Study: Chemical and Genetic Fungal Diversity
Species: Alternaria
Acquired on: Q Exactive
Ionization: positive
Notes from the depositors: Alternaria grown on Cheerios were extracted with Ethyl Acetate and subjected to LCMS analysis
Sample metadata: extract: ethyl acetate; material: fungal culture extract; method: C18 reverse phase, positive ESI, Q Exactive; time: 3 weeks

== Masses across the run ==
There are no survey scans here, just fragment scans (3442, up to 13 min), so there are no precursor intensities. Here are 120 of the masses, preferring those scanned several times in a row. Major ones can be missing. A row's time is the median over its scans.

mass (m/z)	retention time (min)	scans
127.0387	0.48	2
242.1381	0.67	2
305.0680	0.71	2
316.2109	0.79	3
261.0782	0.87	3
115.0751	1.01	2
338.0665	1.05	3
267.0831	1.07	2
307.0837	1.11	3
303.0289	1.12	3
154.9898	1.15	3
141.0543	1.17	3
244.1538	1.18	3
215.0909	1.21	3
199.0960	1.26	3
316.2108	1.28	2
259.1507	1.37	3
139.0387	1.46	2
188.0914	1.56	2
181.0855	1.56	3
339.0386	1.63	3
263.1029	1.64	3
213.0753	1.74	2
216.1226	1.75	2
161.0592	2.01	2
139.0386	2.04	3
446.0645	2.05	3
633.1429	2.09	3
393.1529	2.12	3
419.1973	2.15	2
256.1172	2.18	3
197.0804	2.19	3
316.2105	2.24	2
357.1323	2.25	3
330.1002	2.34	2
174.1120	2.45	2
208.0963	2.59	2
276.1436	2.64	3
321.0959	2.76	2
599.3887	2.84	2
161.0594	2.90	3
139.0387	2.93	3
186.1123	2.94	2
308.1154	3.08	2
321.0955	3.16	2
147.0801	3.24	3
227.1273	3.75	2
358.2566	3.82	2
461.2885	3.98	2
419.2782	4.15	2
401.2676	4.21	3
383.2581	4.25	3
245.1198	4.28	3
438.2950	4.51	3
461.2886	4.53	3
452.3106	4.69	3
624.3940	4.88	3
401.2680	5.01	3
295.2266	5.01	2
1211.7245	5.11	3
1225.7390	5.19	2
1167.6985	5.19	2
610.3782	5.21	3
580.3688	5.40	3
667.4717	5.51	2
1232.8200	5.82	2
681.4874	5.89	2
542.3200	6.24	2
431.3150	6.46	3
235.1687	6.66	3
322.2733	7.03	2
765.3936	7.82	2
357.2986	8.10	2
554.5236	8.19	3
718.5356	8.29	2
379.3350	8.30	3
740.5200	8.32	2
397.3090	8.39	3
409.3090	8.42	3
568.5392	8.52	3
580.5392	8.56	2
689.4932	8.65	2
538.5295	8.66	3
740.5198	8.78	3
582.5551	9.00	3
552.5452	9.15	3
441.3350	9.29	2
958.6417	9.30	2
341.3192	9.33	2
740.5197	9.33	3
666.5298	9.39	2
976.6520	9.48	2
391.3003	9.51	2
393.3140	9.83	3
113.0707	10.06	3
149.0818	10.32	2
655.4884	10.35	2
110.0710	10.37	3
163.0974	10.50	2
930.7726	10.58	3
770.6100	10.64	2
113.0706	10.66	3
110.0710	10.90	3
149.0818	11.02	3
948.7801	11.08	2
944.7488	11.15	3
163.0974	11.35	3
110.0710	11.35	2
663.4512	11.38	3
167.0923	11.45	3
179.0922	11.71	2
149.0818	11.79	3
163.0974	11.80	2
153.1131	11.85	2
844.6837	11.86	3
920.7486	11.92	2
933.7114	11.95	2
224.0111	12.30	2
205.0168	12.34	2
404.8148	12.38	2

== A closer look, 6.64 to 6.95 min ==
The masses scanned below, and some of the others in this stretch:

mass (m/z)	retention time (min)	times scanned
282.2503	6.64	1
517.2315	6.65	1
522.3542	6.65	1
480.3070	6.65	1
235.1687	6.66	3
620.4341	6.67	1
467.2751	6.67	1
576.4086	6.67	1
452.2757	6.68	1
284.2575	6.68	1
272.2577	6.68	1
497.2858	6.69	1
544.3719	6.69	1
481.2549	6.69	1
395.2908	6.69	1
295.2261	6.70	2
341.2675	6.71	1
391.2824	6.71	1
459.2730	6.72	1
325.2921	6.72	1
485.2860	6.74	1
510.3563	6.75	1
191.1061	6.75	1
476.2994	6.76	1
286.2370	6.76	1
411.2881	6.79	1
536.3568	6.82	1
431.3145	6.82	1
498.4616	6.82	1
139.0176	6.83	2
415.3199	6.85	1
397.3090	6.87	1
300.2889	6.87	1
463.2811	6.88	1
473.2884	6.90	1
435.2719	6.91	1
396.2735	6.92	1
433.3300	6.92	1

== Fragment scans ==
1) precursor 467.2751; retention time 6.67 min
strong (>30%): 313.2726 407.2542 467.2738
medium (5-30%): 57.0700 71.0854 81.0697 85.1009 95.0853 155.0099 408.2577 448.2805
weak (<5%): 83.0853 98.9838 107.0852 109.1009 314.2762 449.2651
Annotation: Precursor loses C2H4O2 to 407.2542. Tentative formulas, best first: C22H44O8P+, score 0.86; C27H40NaO5+, score 0.11. If right, neutral C22H43O8P, [M+H]+. Assuming C22H44O8P+: peaks explained: 449.2651 C22H42O7P+, 407.2542 C20H40O6P+, 313.2726 C19H37O3+, 155.0099 C3H8O5P+, 109.1009 C8H13+, 98.9838 H4O4P+, 95.0853 C7H11+, 85.1009 C6H13+, 81.0697 C6H9+, 71.0854 C5H11+, 57.0700 C4H9+.

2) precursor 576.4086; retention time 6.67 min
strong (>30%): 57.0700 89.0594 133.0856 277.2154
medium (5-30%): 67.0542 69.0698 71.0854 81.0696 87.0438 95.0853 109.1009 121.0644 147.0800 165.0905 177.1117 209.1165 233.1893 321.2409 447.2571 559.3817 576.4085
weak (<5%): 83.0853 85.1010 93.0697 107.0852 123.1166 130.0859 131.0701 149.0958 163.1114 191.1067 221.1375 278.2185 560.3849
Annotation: [M+NH4]+ of C30H54O9; best candidate, uncertain: Anapoe-X-114, CC(C)(C)CC(C)(C)c1ccc(OCCOCCOCCOCCOCCOCCOCCOCCO)cc1.
Annotated peaks: m/z 57.0700 C4H9+ | m/z 67.0542 C5H7+ | m/z 69.0698 C5H9+ | m/z 71.0854 C5H11+ | m/z 81.0696 C6H9+ | m/z 83.0853 C6H11+ | m/z 87.0438 C4H7O2+ | m/z 89.0594 C4H9O2+ | m/z 95.0853 C7H11+ | m/z 109.1009 C8H13+ | m/z 121.0644 C8H9O+ | m/z 131.0701 C6H11O3+ | m/z 133.0856 C6H13O3+ | m/z 147.0800 C10H11O+ | m/z 149.0958 C10H13O+ | m/z 165.0905 C10H13O2+ | m/z 177.1117 C8H17O4+ | m/z 209.1165 C12H17O3+ | m/z 233.1893 C16H25O+ | m/z 277.2154 C18H29O2+ | m/z 447.2571 C22H39O9+ | m/z 559.3817 C30H55O9+ | m/z 576.4085 C30H58NO9+ (precursor)
Possible structures for C30H54O9 [M+NH4]+ (probability): Anapoe-X-114, CC(C)(C)CC(C)(C)c1ccc(OCCOCCOCCOCCOCCOCCOCCOCCO)cc1 (0.53) | CCCCCCCCc1ccc(OCCOCCOCCOCCOCCOCCOCCOCCO)cc1 (0.11) | not listed (0.36)

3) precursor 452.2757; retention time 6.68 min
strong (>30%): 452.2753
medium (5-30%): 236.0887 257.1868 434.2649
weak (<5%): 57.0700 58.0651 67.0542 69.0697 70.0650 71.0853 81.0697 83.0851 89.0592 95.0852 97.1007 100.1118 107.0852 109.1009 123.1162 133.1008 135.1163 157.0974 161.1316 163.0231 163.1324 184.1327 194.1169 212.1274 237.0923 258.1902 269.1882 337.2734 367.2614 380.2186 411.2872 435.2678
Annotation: Likely Antibiotic PF 1052, CCC(C)C1C(=O)C(=C(O)C2C3C(C)CC(C)CC3C=CC2C2(C)OC2C)C(=O)N1C or a close isomer (C26H39NO4, [M+Na]+).
Annotated peaks: m/z 57.0700 C4H9+ | m/z 58.0651 C3H8N+ | m/z 67.0542 C5H7+ | m/z 69.0697 C5H9+ | m/z 70.0650 C4H8N+ | m/z 71.0853 C5H11+ | m/z 81.0697 C6H9+ | m/z 83.0851 C6H11+ | m/z 95.0852 C7H11+ | m/z 97.1007 C7H13+ | m/z 100.1118 C6H14N+ | m/z 107.0852 C8H11+ | m/z 109.1009 C8H13+ | m/z 123.1162 C9H15+ | m/z 133.1008 C10H13+ | m/z 135.1163 C10H15+ | m/z 161.1316 C12H17+ | m/z 163.1324 C8H19O3+ | m/z 184.1327 C10H18NO2+ | m/z 194.1169 C11H16NO2+ | m/z 212.1274 C11H18NO3+ | m/z 236.0887 C10H15NNaO4+ | m/z 257.1868 C16H26NaO+ | m/z 337.2734 C21H37O3+ | m/z 367.2614 C25H35O2+ | m/z 380.2186 C22H31NNaO3+ | m/z 434.2649 C26H37NNaO3+ | m/z 452.2753 C26H39NNaO4+ (precursor)
Possible structures for C26H39NO4 [M+Na]+ (probability): Antibiotic PF 1052, CCC(C)C1C(=O)C(=C(O)C2C3C(C)CC(C)CC3C=CC2C2(C)OC2C)C(=O)N1C (0.30) | CC(C)CC1C(=O)C(=C(O)C2C3C(C)CC(C)CC3C=CC2C2(C)OC2C)C(=O)N1C (0.04) | Myceliothermophin F, CC=C(C)C1C(C)=CC2(C)CC(C)(O)CCC2C1C(=O)C1=CC(O)(CC(C)C)NC1=O (0.03) | not listed (0.63)

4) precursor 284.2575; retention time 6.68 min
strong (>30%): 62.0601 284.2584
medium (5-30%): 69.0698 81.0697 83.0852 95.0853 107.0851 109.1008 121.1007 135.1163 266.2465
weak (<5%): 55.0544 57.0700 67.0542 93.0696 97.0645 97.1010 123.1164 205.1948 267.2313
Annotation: Lipid: NAE 15:1 (C17H33NO2, [M+H]+). The chain is known only by its carbons and double bonds.
Annotated peaks: m/z 57.0700 C4H9+ | m/z 62.0601 C2H8NO+ | m/z 67.0542 C5H7+ | m/z 69.0698 C5H9+ | m/z 81.0697 C6H9+ | m/z 83.0852 C6H11+ | m/z 93.0696 C7H9+ | m/z 95.0853 C7H11+ | m/z 97.0645 C6H9O+ | m/z 97.1010 C7H13+ | m/z 107.0851 C8H11+ | m/z 109.1008 C8H13+ | m/z 135.1163 C10H15+ | m/z 266.2465 C17H32NO+ | m/z 267.2313 C17H31O2+ | m/z 284.2584 C17H34NO2+ (precursor)

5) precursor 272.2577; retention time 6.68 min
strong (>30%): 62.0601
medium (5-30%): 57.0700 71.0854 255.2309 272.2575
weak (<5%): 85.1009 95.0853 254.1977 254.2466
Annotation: N-acylethanolamine; NAE 14:0; C16H33NO2; [M+H]+.
Annotated peaks: m/z 57.0700 C4H9+ | m/z 62.0601 C2H8NO+ | m/z 71.0854 C5H11+ | m/z 95.0853 C7H11+ | m/z 255.2309 C16H31O2+ | m/z 272.2575 C16H34NO2+ (precursor)

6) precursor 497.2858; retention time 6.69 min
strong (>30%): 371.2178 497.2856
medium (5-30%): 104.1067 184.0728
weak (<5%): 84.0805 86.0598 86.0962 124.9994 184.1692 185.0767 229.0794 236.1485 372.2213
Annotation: Low-mass fragments fit 104.1067 C5H14NO+, 86.0962 C5H12N+, 84.0805 C5H10N+. Possible markers: 104.1067 (choline).

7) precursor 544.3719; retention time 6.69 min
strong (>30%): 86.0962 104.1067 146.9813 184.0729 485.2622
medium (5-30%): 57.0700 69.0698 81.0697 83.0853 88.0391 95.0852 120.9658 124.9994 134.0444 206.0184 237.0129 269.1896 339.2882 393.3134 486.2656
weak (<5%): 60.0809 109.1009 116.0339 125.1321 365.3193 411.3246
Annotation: Low-mass fragments fit 104.1067 C5H14NO+, 95.0852 C7H11+, 88.0391 C3H6NO2+, 86.0962 C5H12N+, 83.0853 C6H11+, 81.0697 C6H9+, 69.0698 C5H9+, 57.0700 C4H9+. Possible markers: 104.1067 (choline).

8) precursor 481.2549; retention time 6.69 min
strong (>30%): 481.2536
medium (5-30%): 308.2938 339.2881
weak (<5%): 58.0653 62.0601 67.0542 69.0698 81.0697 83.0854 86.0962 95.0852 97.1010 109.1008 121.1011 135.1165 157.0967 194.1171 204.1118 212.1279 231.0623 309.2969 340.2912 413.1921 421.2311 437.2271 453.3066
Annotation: Low-mass fragments fit 157.0967 C7H13N2O2+, 97.1010 C7H13+, 95.0852 C7H11+, 86.0962 C5H12N+, 83.0854 C6H11+, 81.0697 C6H9+, 69.0698 C5H9+, 62.0601 C2H8NO+, 58.0653 C3H8N+. Possible markers: 86.0962 (leucine or isoleucine immonium).

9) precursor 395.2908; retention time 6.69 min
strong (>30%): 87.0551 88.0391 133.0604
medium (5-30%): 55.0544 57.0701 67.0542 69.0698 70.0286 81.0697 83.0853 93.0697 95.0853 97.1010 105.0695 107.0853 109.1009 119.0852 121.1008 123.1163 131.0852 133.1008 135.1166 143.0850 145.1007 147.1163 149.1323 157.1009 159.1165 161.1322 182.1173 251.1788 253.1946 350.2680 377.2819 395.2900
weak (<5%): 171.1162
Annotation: Tentatively the lipid FA 18:2 amide of asparagine (C22H38N2O4, [M+H]+).
Annotated peaks: m/z 55.0544 C4H7+ | m/z 57.0701 C4H9+ | m/z 67.0542 C5H7+ | m/z 69.0698 C5H9+ | m/z 70.0286 C3H4NO+ | m/z 81.0697 C6H9+ | m/z 83.0853 C6H11+ | m/z 87.0551 C3H7N2O+ | m/z 88.0391 C3H6NO2+ | m/z 93.0697 C7H9+ | m/z 95.0853 C7H11+ | m/z 97.1010 C7H13+ | m/z 105.0695 C8H9+ | m/z 107.0853 C8H11+ | m/z 109.1009 C8H13+ | m/z 119.0852 C9H11+ | m/z 123.1163 C9H15+ | m/z 131.0852 C10H11+ | m/z 133.0604 C4H9N2O3+ | m/z 133.1008 C10H13+ | m/z 135.1166 C10H15+ | m/z 143.0850 C11H11+ | m/z 145.1007 C11H13+ | m/z 147.1163 C11H15+ | m/z 149.1323 C11H17+ | m/z 157.1009 C12H13+ | m/z 159.1165 C12H15+ | m/z 161.1322 C12H17+ | m/z 171.1162 C13H15+ | m/z 182.1173 C10H16NO2+ | m/z 251.1788 C19H23+ | m/z 253.1946 C19H25+ | m/z 350.2680 C21H36NO3+ | m/z 395.2900 C22H39N2O4+ (precursor)

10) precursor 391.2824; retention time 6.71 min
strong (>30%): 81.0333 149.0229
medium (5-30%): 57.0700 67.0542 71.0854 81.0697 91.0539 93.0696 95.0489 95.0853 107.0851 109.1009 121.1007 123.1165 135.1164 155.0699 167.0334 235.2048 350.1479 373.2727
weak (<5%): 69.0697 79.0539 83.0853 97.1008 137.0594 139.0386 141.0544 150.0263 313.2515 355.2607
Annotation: Tentative composition C24H39O4+. Class: Benzene and substituted derivatives.
Annotated peaks: m/z 57.0700 C4H9+ | m/z 67.0542 C5H7+ | m/z 69.0697 C5H9+ | m/z 71.0854 C5H11+ | m/z 81.0333 C5H5O+ | m/z 81.0697 C6H9+ | m/z 91.0539 C7H7+ | m/z 93.0696 C7H9+ | m/z 95.0489 C6H7O+ | m/z 95.0853 C7H11+ | m/z 107.0851 C8H11+ | m/z 109.1009 C8H13+ | m/z 123.1165 C9H15+ | m/z 135.1164 C10H15+ | m/z 137.0594 C8H9O2+ | m/z 139.0386 C7H7O3+ | m/z 149.0229 C8H5O3+ | m/z 155.0699 C8H11O3+ | m/z 167.0334 C8H7O4+ | m/z 235.2048 C16H27O+ | m/z 373.2727 C24H37O3+

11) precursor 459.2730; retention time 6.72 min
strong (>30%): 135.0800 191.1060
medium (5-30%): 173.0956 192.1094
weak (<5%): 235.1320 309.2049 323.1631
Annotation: Likely CCCCOCCOCC(O)COc1ccc(C(C)(C)c2ccc(OCC3CO3)cc2)cc1 (C27H38O6, [M+H]+). Class: Benzene and substituted derivatives.
Annotated peaks: m/z 135.0800 C9H11O+ | m/z 173.0956 C12H13O+ | m/z 191.1060 C12H15O2+ (*C(C)(C)c1ccc(OCC2CO2)cc1) | m/z 235.1320 C14H19O3+
Possible structures for C27H38O6 [M+H]+ (probability): CCCCOCCOCC(O)COc1ccc(C(C)(C)c2ccc(OCC3CO3)cc2)cc1 (0.71) | not listed (0.29)

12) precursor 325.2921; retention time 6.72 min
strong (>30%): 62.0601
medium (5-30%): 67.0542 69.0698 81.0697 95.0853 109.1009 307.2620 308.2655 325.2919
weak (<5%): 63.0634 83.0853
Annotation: Likely the lipid NAE 18:2 (C20H37NO2, [M+H]+). The selected precursor is its M+1 isotope peak.

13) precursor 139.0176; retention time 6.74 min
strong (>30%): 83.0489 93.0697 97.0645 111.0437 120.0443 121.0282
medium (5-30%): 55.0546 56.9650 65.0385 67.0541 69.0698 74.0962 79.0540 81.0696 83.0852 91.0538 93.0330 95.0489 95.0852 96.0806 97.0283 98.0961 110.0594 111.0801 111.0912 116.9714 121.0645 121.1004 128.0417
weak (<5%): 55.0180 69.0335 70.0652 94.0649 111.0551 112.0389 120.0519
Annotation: Reads as calcium adduct ion (CaC4H7N2O+). This scan alone may not settle the call.

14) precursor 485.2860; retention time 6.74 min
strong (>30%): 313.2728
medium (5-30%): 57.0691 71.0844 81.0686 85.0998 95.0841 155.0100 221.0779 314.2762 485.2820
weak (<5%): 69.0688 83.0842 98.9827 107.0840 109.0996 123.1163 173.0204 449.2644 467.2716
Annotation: Tentatively the lipid LPG 16:0 (C22H45O9P, [M+H]+). This scan alone may not settle the call.
Annotated peaks: m/z 57.0691 C4H9+ | m/z 69.0688 C5H9+ | m/z 71.0844 C5H11+ | m/z 155.0100 C3H8O5P+ | m/z 313.2728 C19H37O3+ | m/z 485.2820 C22H46O9P+ (precursor)

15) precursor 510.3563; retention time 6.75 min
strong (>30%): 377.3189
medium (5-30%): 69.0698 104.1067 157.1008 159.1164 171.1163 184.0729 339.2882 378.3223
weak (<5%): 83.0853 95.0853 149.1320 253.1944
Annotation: Tentative composition C32H48NO4+.
Annotated peaks: m/z 69.0698 C5H9+ | m/z 104.1067 C5H14NO+ | m/z 157.1008 C12H13+ | m/z 159.1164 C12H15+ | m/z 171.1163 C13H15+ | m/z 339.2882 C21H39O3+ | m/z 377.3189 C28H41+

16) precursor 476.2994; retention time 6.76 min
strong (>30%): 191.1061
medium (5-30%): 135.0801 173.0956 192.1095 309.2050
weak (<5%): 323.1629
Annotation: Likely CCCCOCCOCC(O)COc1ccc(C(C)(C)c2ccc(OCC3CO3)cc2)cc1 (C27H38O6, [M+NH4]+). Class: Benzene and substituted derivatives.
Annotated peaks: m/z 135.0801 C9H11O+ | m/z 173.0956 C12H13O+ | m/z 191.1061 C12H15O2+ (*C(C)(C)c1ccc(OCC2CO2)cc1) | m/z 309.2050 C18H29O4+ (*C(C)(C)c1ccc(OCC(O)COCCOCCCC)cc1)
Possible structures for C27H38O6 [M+NH4]+ (probability): CCCCOCCOCC(O)COc1ccc(C(C)(C)c2ccc(OCC3CO3)cc2)cc1 (0.78) | not listed (0.22)

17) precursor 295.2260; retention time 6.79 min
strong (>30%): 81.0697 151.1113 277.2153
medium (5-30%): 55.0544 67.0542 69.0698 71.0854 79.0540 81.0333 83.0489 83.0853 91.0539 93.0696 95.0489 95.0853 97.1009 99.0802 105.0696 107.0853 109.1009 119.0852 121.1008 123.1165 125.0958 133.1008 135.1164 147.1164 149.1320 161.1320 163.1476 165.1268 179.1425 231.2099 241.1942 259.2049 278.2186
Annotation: Tentatively the lipid FA 18:3;O (C18H30O3, [M+H]+).
Annotated peaks: m/z 55.0544 C4H7+ | m/z 67.0542 C5H7+ | m/z 69.0698 C5H9+ | m/z 71.0854 C5H11+ | m/z 79.0540 C6H7+ | m/z 81.0333 C5H5O+ | m/z 81.0697 C6H9+ | m/z 83.0489 C5H7O+ | m/z 83.0853 C6H11+ | m/z 91.0539 C7H7+ | m/z 93.0696 C7H9+ | m/z 95.0489 C6H7O+ | m/z 95.0853 C7H11+ | m/z 97.1009 C7H13+ | m/z 99.0802 C6H11O+ | m/z 105.0696 C8H9+ | m/z 107.0853 C8H11+ | m/z 109.1009 C8H13+ | m/z 119.0852 C9H11+ | m/z 123.1165 C9H15+ | m/z 125.0958 C8H13O+ | m/z 133.1008 C10H13+ | m/z 135.1164 C10H15+ | m/z 147.1164 C11H15+ | m/z 149.1320 C11H17+ | m/z 151.1113 C10H15O+ | m/z 161.1320 C12H17+ | m/z 163.1476 C12H19+ | m/z 165.1268 C11H17O+ | m/z 179.1425 C12H19O+ | m/z 231.2099 C17H27+ | m/z 241.1942 C18H25+ | m/z 259.2049 C18H27O+ | m/z 277.2153 C18H29O2+

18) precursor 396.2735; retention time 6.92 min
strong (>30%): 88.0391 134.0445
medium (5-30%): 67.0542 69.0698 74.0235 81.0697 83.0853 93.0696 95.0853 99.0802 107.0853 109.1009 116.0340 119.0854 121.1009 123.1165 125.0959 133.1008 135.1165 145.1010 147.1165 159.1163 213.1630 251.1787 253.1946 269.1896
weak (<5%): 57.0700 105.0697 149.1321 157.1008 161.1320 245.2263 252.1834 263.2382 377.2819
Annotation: Ion C22H38NO5+, likely [M+H]+ of C22H37NO5; structure open. Class: Carboxylic acids and derivatives.
Annotated peaks: m/z 67.0542 C5H7+ | m/z 69.0698 C5H9+ | m/z 74.0235 C2H4NO2+ | m/z 81.0697 C6H9+ | m/z 83.0853 C6H11+ | m/z 88.0391 C3H6NO2+ | m/z 93.0696 C7H9+ | m/z 95.0853 C7H11+ | m/z 99.0802 C6H11O+ | m/z 105.0697 C8H9+ | m/z 107.0853 C8H11+ | m/z 109.1009 C8H13+ | m/z 116.0340 C4H6NO3+ | m/z 119.0854 C9H11+ | m/z 123.1165 C9H15+ | m/z 125.0959 C8H13O+ | m/z 133.1008 C10H13+ | m/z 134.0445 C4H8NO4+ | m/z 135.1165 C10H15+ | m/z 145.1010 C11H13+ | m/z 147.1165 C11H15+ | m/z 149.1321 C11H17+ | m/z 157.1008 C12H13+ | m/z 159.1163 C12H15+ | m/z 161.1320 C12H17+ | m/z 213.1630 C16H21+ | m/z 251.1787 C19H23+ | m/z 253.1946 C19H25+ | m/z 269.1896 C19H25O+

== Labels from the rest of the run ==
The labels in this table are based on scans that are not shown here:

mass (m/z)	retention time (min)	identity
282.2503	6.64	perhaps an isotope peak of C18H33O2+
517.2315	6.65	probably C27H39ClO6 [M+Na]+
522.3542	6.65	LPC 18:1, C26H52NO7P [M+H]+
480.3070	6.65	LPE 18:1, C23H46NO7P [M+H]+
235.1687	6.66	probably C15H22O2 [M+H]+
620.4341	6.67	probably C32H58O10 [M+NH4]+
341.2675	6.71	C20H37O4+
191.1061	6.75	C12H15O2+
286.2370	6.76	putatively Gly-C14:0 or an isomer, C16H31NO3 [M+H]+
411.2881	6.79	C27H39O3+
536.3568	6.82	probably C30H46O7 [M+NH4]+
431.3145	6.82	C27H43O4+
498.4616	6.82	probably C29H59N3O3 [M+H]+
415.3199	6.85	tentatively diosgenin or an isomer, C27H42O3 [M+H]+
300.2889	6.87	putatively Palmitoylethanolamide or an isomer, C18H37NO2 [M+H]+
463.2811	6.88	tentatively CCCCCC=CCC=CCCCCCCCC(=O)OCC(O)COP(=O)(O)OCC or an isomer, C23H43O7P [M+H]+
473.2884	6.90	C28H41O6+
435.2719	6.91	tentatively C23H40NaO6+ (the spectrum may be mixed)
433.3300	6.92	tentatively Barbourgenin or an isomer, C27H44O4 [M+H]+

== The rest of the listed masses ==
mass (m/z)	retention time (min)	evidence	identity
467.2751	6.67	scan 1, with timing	probably [M+H-H2O]+ of the molecule that gives 485.2860 (tentatively LPG 16:0)
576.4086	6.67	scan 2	tentatively Anapoe-X-114, C30H54O9 [M+NH4]+, usually a lab contaminant
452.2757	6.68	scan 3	likely Antibiotic PF 1052 or an isomer, C26H39NO4 [M+Na]+
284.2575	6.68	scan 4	NAE 15:1, C17H33NO2 [M+H]+
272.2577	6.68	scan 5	NAE 14:0, C16H33NO2 [M+H]+
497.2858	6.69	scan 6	unknown
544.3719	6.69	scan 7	unknown
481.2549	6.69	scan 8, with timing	probably [M+Na]+ of the molecule that gives 476.2994 (C27H38O6), usually a lab contaminant
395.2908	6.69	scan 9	tentatively FA 18:2 amide of asparagine, C22H38N2O4 [M+H]+
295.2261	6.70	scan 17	tentatively FA 18:3;O, C18H30O3 [M+H]+
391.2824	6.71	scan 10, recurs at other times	tentatively C24H39O4+ (perhaps background, or a peak's tail)
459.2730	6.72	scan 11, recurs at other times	likely CCCCOCCOCC(O)COc1ccc(C(C)(C)c2ccc(OCC3CO3)cc2)cc1, C27H38O6 [M+H]+, usually a lab contaminant (perhaps background, or a peak's tail)
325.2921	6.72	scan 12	perhaps an isotope peak of C20H38NO2+
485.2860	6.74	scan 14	tentatively LPG 16:0, C22H45O9P [M+H]+
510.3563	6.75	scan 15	tentatively C32H48NO4+
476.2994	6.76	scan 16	likely CCCCOCCOCC(O)COc1ccc(C(C)(C)c2ccc(OCC3CO3)cc2)cc1, C27H38O6 [M+NH4]+, usually a lab contaminant
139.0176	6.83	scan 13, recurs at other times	probably a calcium adduct ion (perhaps background, or a peak's tail)
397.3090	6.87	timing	probably [M+H-H2O]+ of the molecule that gives 415.3199 (tentatively diosgenin or an isomer)
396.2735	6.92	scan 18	probably C22H37NO5 [M+H]+

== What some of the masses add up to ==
- At 6.74 min, 2 masses probably come from one molecule, tentatively LPG 16:0 (C22H45O9P): 485.2860 [M+H]+ and 467.2751 [M+H-H2O]+.
- At 6.76 min, 2 masses probably come from one molecule, likely CCCCOCCOCC(O)COc1ccc(C(C)(C)c2ccc(OCC3CO3)cc2)cc1 (C27H38O6), usually a lab contaminant: 476.2994 [M+NH4]+ and 481.2549 [M+Na]+.
- At 6.85 min, 2 masses probably come from one molecule, tentatively diosgenin or an isomer (C27H42O3): 415.3199 [M+H]+ and 397.3090 [M+H-H2O]+.